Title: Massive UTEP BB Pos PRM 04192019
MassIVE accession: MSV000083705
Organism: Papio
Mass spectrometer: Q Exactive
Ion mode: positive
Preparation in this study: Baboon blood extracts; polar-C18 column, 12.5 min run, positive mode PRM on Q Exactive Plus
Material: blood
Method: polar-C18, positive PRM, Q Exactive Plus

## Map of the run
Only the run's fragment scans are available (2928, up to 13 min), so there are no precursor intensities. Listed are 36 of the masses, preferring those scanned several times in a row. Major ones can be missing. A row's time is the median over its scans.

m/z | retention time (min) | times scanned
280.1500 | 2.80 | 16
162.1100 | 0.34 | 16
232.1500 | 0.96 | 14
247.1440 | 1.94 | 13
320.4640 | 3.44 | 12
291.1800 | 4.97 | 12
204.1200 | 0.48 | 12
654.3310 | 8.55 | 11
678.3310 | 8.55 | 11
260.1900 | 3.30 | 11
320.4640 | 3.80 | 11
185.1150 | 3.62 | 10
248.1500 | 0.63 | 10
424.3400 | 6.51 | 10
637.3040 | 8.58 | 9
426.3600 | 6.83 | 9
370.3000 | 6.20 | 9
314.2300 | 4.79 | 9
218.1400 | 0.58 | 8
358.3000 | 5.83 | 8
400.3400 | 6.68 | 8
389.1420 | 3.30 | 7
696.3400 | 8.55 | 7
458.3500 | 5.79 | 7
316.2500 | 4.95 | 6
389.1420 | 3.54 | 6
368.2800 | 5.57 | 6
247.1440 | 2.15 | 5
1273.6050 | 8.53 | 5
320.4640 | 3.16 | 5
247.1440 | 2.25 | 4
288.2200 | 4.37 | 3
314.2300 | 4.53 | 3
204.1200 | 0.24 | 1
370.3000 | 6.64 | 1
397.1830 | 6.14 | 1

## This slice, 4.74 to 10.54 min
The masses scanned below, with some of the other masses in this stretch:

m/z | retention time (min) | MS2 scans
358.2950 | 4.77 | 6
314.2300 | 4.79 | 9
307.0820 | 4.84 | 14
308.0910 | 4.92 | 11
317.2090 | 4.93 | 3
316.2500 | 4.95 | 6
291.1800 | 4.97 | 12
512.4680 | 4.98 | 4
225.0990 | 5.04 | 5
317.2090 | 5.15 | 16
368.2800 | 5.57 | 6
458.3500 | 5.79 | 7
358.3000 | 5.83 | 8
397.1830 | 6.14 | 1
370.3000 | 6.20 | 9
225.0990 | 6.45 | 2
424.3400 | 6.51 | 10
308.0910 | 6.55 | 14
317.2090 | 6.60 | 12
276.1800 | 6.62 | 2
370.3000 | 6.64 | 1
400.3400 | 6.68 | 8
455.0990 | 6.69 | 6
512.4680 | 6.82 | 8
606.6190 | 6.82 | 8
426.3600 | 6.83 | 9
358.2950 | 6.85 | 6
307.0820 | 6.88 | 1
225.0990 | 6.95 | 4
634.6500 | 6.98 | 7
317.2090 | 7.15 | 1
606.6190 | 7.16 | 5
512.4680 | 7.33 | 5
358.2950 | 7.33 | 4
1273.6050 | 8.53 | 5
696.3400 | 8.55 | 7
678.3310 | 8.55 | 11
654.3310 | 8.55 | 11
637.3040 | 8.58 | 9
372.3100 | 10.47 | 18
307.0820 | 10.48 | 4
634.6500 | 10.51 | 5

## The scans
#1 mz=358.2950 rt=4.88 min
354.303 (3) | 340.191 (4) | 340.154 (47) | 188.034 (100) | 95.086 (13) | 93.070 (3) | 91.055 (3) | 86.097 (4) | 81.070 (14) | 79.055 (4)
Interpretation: Ion formula probably C20H40NO4+. A better scan would help confirm this.

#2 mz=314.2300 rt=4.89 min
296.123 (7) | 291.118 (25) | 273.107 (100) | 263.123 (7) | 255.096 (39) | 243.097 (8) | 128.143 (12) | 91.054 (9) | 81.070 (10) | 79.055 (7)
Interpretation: Ion formula probably C17H32NO4+. A better scan would help confirm this. Some main peaks are unassigned, so the spectrum may be mixed.

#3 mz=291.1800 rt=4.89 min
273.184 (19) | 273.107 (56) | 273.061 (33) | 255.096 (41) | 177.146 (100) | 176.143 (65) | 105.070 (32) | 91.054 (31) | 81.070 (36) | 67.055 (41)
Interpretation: Likely formula C14H26O6 ([M+H]+, ion C14H27O6+). A better scan would help confirm this.
Peak assignments:
- 67.055 C5H7+
- 81.070 C6H9+
- 91.054 C7H7+
- 105.070 C8H9+

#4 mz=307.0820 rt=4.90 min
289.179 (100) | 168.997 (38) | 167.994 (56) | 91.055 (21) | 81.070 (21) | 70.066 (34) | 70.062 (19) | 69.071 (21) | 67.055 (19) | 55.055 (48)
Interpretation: Ion formula probably C16H11N4O3+. This spectrum alone may not be enough to confirm it.

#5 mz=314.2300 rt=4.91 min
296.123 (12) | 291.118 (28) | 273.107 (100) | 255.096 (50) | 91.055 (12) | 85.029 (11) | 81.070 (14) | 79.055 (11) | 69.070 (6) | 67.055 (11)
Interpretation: Ion formula probably C17H32NO4+. A better scan would help confirm this.

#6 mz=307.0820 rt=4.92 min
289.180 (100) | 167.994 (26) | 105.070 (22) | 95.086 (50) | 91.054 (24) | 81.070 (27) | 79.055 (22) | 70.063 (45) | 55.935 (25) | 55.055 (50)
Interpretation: Ion formula probably C16H11N4O3+. This spectrum alone may not be enough to confirm it.

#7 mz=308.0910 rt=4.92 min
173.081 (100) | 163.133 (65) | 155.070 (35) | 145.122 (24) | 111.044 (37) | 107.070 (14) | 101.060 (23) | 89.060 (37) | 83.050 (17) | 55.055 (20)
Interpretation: By mass alone: 107.070 C4H11O3+, 89.060 C4H9O2+, 55.055 C4H7+. Commonly read as 89.060 (polyethylene glycol unit), though other structures fit. Ranked ion formulas (unconfirmed): C10H18N3O6S+ 0.17.

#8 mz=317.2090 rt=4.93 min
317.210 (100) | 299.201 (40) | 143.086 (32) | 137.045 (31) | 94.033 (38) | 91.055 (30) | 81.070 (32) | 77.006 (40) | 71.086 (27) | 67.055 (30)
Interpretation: Ion formula probably C20H29O3+.
Peak assignments:
- 67.055 C5H7+
- 71.086 C5H11+
- 81.070 C6H9+
- 91.055 C7H7+
- 143.086 C11H11+
- 299.201 C20H27O2+ (loss of H2O)
- 317.210 C20H29O3+ (precursor)

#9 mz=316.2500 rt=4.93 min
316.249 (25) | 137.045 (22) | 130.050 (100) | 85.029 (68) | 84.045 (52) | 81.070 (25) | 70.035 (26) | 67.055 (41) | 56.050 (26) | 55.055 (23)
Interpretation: Ion formula probably C17H34NO4+.
Peak assignments:
- 55.055 C4H7+
- 56.050 C3H6N+
- 67.055 C5H7+
- 81.070 C6H9+
- 84.045 C4H6NO+
- 85.029 C4H5O2+
- 130.050 C5H8NO3+
- 316.249 C17H34NO4+ (precursor)

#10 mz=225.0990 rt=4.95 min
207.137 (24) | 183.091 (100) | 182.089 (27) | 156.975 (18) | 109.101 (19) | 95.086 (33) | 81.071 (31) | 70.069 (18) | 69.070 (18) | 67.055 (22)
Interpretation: By mass alone: 109.101 C8H13+, 95.086 C7H11+, 81.071 C6H9+, 69.070 C5H9+, 67.055 C5H7+.

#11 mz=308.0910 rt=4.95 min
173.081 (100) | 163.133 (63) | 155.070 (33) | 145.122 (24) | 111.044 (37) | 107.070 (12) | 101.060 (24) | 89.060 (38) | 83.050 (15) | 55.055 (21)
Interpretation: By mass alone: 107.070 C4H11O3+, 89.060 C4H9O2+, 55.055 C4H7+. Commonly read as 89.060 (polyethylene glycol unit), though other structures fit. Ranked ion formulas (unconfirmed): C10H18N3O6S+ 0.13.

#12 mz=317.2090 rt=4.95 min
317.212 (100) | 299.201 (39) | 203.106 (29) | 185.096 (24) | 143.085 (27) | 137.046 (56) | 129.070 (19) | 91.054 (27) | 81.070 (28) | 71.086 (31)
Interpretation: Composition C20H29O3+; not identified further.
Peak assignments:
- 71.086 C5H11+
- 81.070 C6H9+
- 91.054 C7H7+
- 129.070 C10H9+
- 143.085 C11H11+
- 185.096 C13H13O+
- 203.106 C13H15O2+
- 299.201 C20H27O2+ (loss of H2O)
- 317.212 C20H29O3+ (precursor)

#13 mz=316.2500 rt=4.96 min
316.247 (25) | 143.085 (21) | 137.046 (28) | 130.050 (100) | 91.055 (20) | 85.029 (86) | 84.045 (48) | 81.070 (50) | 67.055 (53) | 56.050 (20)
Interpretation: Ion formula probably C17H34NO4+.
Peak assignments:
- 56.050 C3H6N+
- 67.055 C5H7+
- 81.070 C6H9+
- 84.045 C4H6NO+
- 85.029 C4H5O2+
- 91.055 C7H7+
- 130.050 C5H8NO3+
- 143.085 C11H11+
- 316.247 C17H34NO4+ (precursor)

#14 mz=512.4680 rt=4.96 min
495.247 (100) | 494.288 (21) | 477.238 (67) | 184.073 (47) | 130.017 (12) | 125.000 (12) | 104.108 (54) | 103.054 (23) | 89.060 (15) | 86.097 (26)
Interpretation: By mass alone: 104.108 C5H14NO+, 103.054 C8H7+, 89.060 C4H9O2+, 86.097 C5H12N+. Commonly read as 104.108 (choline), though other structures fit.

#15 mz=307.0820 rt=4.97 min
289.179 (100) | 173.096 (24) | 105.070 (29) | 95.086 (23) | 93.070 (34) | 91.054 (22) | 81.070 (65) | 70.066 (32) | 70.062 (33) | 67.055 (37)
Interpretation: By mass alone: 105.070 C8H9+, 95.086 C7H11+, 93.070 C7H9+, 91.054 C7H7+, 81.070 C6H9+, 70.066 C4H8N+, 67.055 C5H7+. Commonly read as 91.054 (benzyl or tropylium), 70.066 (proline immonium), though other structures fit.

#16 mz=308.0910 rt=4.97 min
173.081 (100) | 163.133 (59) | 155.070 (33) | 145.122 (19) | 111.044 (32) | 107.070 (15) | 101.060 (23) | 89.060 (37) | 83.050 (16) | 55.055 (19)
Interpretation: By mass alone: 107.070 C4H11O3+, 89.060 C4H9O2+, 55.055 C4H7+. Commonly read as 89.060 (polyethylene glycol unit), though other structures fit. Ranked ion formulas (unconfirmed): C10H18N3O6S+ 0.16.

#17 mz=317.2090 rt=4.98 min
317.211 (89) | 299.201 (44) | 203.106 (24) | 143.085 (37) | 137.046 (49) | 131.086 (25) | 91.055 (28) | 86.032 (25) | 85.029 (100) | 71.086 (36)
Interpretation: Likely formula C20H28O3 ([M+H]+, ion C20H29O3+).
Peak assignments:
- 71.086 C5H11+
- 85.029 C4H5O2+
- 91.055 C7H7+
- 131.086 C10H11+
- 143.085 C11H11+
- 203.106 C13H15O2+
- 299.201 C20H27O2+ (loss of H2O)
- 317.211 C20H29O3+ (precursor)

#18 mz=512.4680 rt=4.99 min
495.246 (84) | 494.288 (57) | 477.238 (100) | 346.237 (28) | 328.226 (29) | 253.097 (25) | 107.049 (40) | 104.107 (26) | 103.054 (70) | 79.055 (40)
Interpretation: Ion formula probably C31H62NO4+. This spectrum alone may not be enough to confirm it.

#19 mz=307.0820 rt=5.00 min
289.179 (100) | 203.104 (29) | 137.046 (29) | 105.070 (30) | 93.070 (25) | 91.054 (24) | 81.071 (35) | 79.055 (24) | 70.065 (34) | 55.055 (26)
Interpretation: Ion formula probably C16H11N4O3+. This spectrum alone may not be enough to confirm it.

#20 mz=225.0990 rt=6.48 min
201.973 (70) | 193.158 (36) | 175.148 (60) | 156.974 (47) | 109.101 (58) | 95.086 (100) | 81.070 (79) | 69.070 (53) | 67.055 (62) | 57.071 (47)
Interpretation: Likely inorganic or metal-containing ion. A better scan would help confirm this.

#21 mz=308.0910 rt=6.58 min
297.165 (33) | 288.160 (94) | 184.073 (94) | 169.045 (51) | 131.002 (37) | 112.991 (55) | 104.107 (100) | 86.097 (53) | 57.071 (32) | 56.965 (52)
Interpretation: By mass alone: 104.107 C5H14NO+, 86.097 C5H12N+, 57.071 C4H9+. Commonly read as 104.107 (choline), though other structures fit.

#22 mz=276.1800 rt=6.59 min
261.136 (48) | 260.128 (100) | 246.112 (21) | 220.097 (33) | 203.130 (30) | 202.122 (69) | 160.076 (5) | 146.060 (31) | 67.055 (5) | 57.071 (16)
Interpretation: Ion formula probably C13H26NO5+. A better scan would help confirm this.

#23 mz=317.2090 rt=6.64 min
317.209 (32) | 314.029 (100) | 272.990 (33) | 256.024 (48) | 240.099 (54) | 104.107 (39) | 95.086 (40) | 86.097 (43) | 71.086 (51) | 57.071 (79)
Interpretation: By mass alone: 104.107 C5H14NO+, 95.086 C7H11+, 86.097 C5H12N+, 71.086 C5H11+, 57.071 C4H9+. Commonly read as 104.107 (choline), though other structures fit.

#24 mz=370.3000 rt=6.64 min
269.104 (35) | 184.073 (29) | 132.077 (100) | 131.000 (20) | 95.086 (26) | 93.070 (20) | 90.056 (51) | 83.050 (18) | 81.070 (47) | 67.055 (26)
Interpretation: By mass alone: 95.086 C7H11+, 93.070 C7H9+, 90.056 C3H8NO2+, 81.070 C6H9+, 67.055 C5H7+.

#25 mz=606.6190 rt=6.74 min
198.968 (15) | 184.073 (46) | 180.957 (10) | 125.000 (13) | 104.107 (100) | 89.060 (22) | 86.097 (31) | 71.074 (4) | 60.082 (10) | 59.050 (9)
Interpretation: By mass alone: 104.107 C5H14NO+, 89.060 C4H9O2+, 86.097 C5H12N+, 60.082 C3H10N+, 59.050 C3H7O+. Commonly read as 104.107 (choline), 89.060 (polyethylene glycol unit), though other structures fit.

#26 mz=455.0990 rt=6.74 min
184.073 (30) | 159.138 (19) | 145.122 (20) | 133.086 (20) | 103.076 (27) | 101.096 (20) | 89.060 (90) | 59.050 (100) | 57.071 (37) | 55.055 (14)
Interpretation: By mass alone: 89.060 C4H9O2+, 59.050 C3H7O+, 57.071 C4H9+, 55.055 C4H7+. Commonly read as 89.060 (polyethylene glycol unit), though other structures fit.

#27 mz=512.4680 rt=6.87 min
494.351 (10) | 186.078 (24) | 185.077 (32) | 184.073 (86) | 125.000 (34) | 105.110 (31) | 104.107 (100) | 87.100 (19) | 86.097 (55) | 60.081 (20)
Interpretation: By mass alone: 104.107 C5H14NO+, 86.097 C5H12N+, 60.081 C3H10N+. Commonly read as 104.107 (choline), though other structures fit.

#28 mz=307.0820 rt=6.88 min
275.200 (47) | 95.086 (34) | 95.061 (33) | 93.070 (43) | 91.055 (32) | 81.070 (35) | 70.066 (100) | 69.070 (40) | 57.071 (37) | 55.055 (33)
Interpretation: Ion formula probably C16H11N4O3+. This spectrum alone may not be enough to confirm it.

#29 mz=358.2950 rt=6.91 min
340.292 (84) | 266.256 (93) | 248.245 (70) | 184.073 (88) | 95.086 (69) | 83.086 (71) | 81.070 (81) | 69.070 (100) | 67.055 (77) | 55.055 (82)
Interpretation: By mass alone: 95.086 C7H11+, 83.086 C6H11+, 81.070 C6H9+, 69.070 C5H9+, 67.055 C5H7+, 55.055 C4H7+.

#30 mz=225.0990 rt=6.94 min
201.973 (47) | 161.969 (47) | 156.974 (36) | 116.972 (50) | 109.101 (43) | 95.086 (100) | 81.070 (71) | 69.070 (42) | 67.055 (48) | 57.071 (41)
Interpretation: Likely inorganic or metal-containing ion. A better scan would help confirm this.

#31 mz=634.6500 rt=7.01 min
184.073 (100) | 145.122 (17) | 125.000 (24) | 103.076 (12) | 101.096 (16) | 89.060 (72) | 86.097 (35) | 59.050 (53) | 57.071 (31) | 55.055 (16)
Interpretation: By mass alone: 89.060 C4H9O2+, 86.097 C5H12N+, 59.050 C3H7O+, 57.071 C4H9+, 55.055 C4H7+. Commonly read as 89.060 (polyethylene glycol unit), though other structures fit.

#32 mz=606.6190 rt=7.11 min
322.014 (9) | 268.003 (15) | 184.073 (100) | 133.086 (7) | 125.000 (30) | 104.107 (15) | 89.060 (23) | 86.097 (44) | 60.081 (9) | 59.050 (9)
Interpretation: By mass alone: 104.107 C5H14NO+, 89.060 C4H9O2+, 86.097 C5H12N+, 60.081 C3H10N+, 59.050 C3H7O+. Commonly read as 89.060 (polyethylene glycol unit), though other structures fit.

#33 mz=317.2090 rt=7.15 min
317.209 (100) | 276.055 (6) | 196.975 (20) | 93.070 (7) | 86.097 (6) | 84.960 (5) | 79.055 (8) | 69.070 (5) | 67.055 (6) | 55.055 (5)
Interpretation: By mass alone: 93.070 C7H9+, 86.097 C5H12N+, 79.055 C6H7+, 69.070 C5H9+, 67.055 C5H7+, 55.055 C4H7+. Commonly read as 86.097 (leucine or isoleucine immonium), though other structures fit.

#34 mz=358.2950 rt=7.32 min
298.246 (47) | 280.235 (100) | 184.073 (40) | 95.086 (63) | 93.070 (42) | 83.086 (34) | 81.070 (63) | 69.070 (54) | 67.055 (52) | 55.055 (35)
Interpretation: By mass alone: 95.086 C7H11+, 93.070 C7H9+, 83.086 C6H11+, 81.070 C6H9+, 69.070 C5H9+, 67.055 C5H7+, 55.055 C4H7+.

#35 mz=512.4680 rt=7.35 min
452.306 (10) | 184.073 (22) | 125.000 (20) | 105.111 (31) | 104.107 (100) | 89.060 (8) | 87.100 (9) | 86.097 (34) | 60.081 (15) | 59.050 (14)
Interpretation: By mass alone: 104.107 C5H14NO+, 89.060 C4H9O2+, 86.097 C5H12N+, 60.081 C3H10N+, 59.050 C3H7O+. Commonly read as 104.107 (choline), though other structures fit.

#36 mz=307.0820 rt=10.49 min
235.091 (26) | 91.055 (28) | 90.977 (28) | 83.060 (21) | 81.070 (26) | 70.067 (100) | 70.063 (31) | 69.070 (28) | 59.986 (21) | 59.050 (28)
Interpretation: Ion formula probably C16H11N4O3+. This spectrum alone may not be enough to confirm it.

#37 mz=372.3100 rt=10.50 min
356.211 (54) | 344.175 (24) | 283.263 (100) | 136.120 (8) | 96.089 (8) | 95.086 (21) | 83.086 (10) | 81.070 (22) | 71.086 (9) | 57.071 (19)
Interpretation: Ion formula probably C21H42NO4+.
Peak assignments:
- 57.071 C4H9+
- 71.086 C5H11+
- 81.070 C6H9+
- 83.086 C6H11+
- 95.086 C7H11+
- 283.263 C18H35O2+ (loss of C3H7NO2)

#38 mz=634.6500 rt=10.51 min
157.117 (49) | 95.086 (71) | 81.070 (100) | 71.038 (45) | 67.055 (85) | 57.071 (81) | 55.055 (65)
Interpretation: Ion formula probably C42H84NO2+.
Peak assignments:
- 55.055 C4H7+
- 57.071 C4H9+
- 67.055 C5H7+
- 81.070 C6H9+
- 95.086 C7H11+

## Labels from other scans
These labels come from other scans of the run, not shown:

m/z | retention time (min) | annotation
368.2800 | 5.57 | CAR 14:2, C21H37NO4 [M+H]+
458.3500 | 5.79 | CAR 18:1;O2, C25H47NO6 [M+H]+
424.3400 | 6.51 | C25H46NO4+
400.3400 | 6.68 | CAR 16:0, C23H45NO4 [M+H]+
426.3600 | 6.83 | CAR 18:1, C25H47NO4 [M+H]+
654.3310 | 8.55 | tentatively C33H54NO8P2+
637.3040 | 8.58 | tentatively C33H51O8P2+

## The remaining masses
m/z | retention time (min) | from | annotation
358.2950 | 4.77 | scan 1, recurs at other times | tentatively C20H40NO4+ (perhaps background, or a peak's tail)
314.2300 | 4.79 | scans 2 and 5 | tentatively C17H32NO4+ (the spectrum may be mixed)
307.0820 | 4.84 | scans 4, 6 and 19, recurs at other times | tentatively C16H11N4O3+ (perhaps background, or a peak's tail)
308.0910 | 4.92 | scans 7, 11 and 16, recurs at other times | unknown (perhaps background, or a peak's tail)
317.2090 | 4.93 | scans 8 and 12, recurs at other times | tentatively C20H29O3+ (perhaps background, or a peak's tail)
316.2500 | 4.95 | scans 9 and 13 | tentatively C17H34NO4+
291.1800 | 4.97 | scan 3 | probably C14H26O6 [M+H]+
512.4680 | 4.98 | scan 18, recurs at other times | tentatively C31H62NO4+ (perhaps background, or a peak's tail)
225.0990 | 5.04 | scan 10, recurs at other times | unknown (perhaps background, or a peak's tail)
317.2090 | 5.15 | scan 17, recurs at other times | probably C20H28O3 [M+H]+ (perhaps background, or a peak's tail)
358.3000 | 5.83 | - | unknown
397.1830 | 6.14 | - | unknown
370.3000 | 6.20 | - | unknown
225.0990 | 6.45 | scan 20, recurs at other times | probably an inorganic or metal-containing ion (perhaps background, or a peak's tail)
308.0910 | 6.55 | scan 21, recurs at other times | unknown (perhaps background, or a peak's tail)
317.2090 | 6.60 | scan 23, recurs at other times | unknown (perhaps background, or a peak's tail)
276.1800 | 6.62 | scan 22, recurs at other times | tentatively C13H26NO5+ (perhaps background, or a peak's tail)
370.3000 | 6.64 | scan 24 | unknown
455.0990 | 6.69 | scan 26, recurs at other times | unknown (perhaps background, or a peak's tail)
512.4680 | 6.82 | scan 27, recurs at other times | unknown (perhaps background, or a peak's tail)
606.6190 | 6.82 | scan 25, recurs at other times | unknown (perhaps background, or a peak's tail)
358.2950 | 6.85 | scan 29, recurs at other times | unknown (perhaps background, or a peak's tail)
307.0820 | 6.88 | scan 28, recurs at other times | tentatively C16H11N4O3+ (perhaps background, or a peak's tail)
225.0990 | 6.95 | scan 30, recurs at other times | probably an inorganic or metal-containing ion (perhaps background, or a peak's tail)
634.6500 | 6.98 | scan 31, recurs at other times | unknown (perhaps background, or a peak's tail)
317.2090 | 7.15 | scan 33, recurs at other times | unknown (perhaps background, or a peak's tail)
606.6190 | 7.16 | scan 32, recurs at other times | unknown (perhaps background, or a peak's tail)
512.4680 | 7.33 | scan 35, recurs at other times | unknown (perhaps background, or a peak's tail)
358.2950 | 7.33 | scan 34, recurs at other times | unknown (perhaps background, or a peak's tail)
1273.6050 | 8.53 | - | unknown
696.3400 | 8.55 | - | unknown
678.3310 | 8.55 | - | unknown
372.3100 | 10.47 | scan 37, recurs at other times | tentatively C21H42NO4+ (perhaps background, or a peak's tail)
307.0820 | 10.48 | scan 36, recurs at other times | tentatively C16H11N4O3+ (perhaps background, or a peak's tail)
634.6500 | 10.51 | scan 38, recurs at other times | tentatively C42H84NO2+ (perhaps background, or a peak's tail)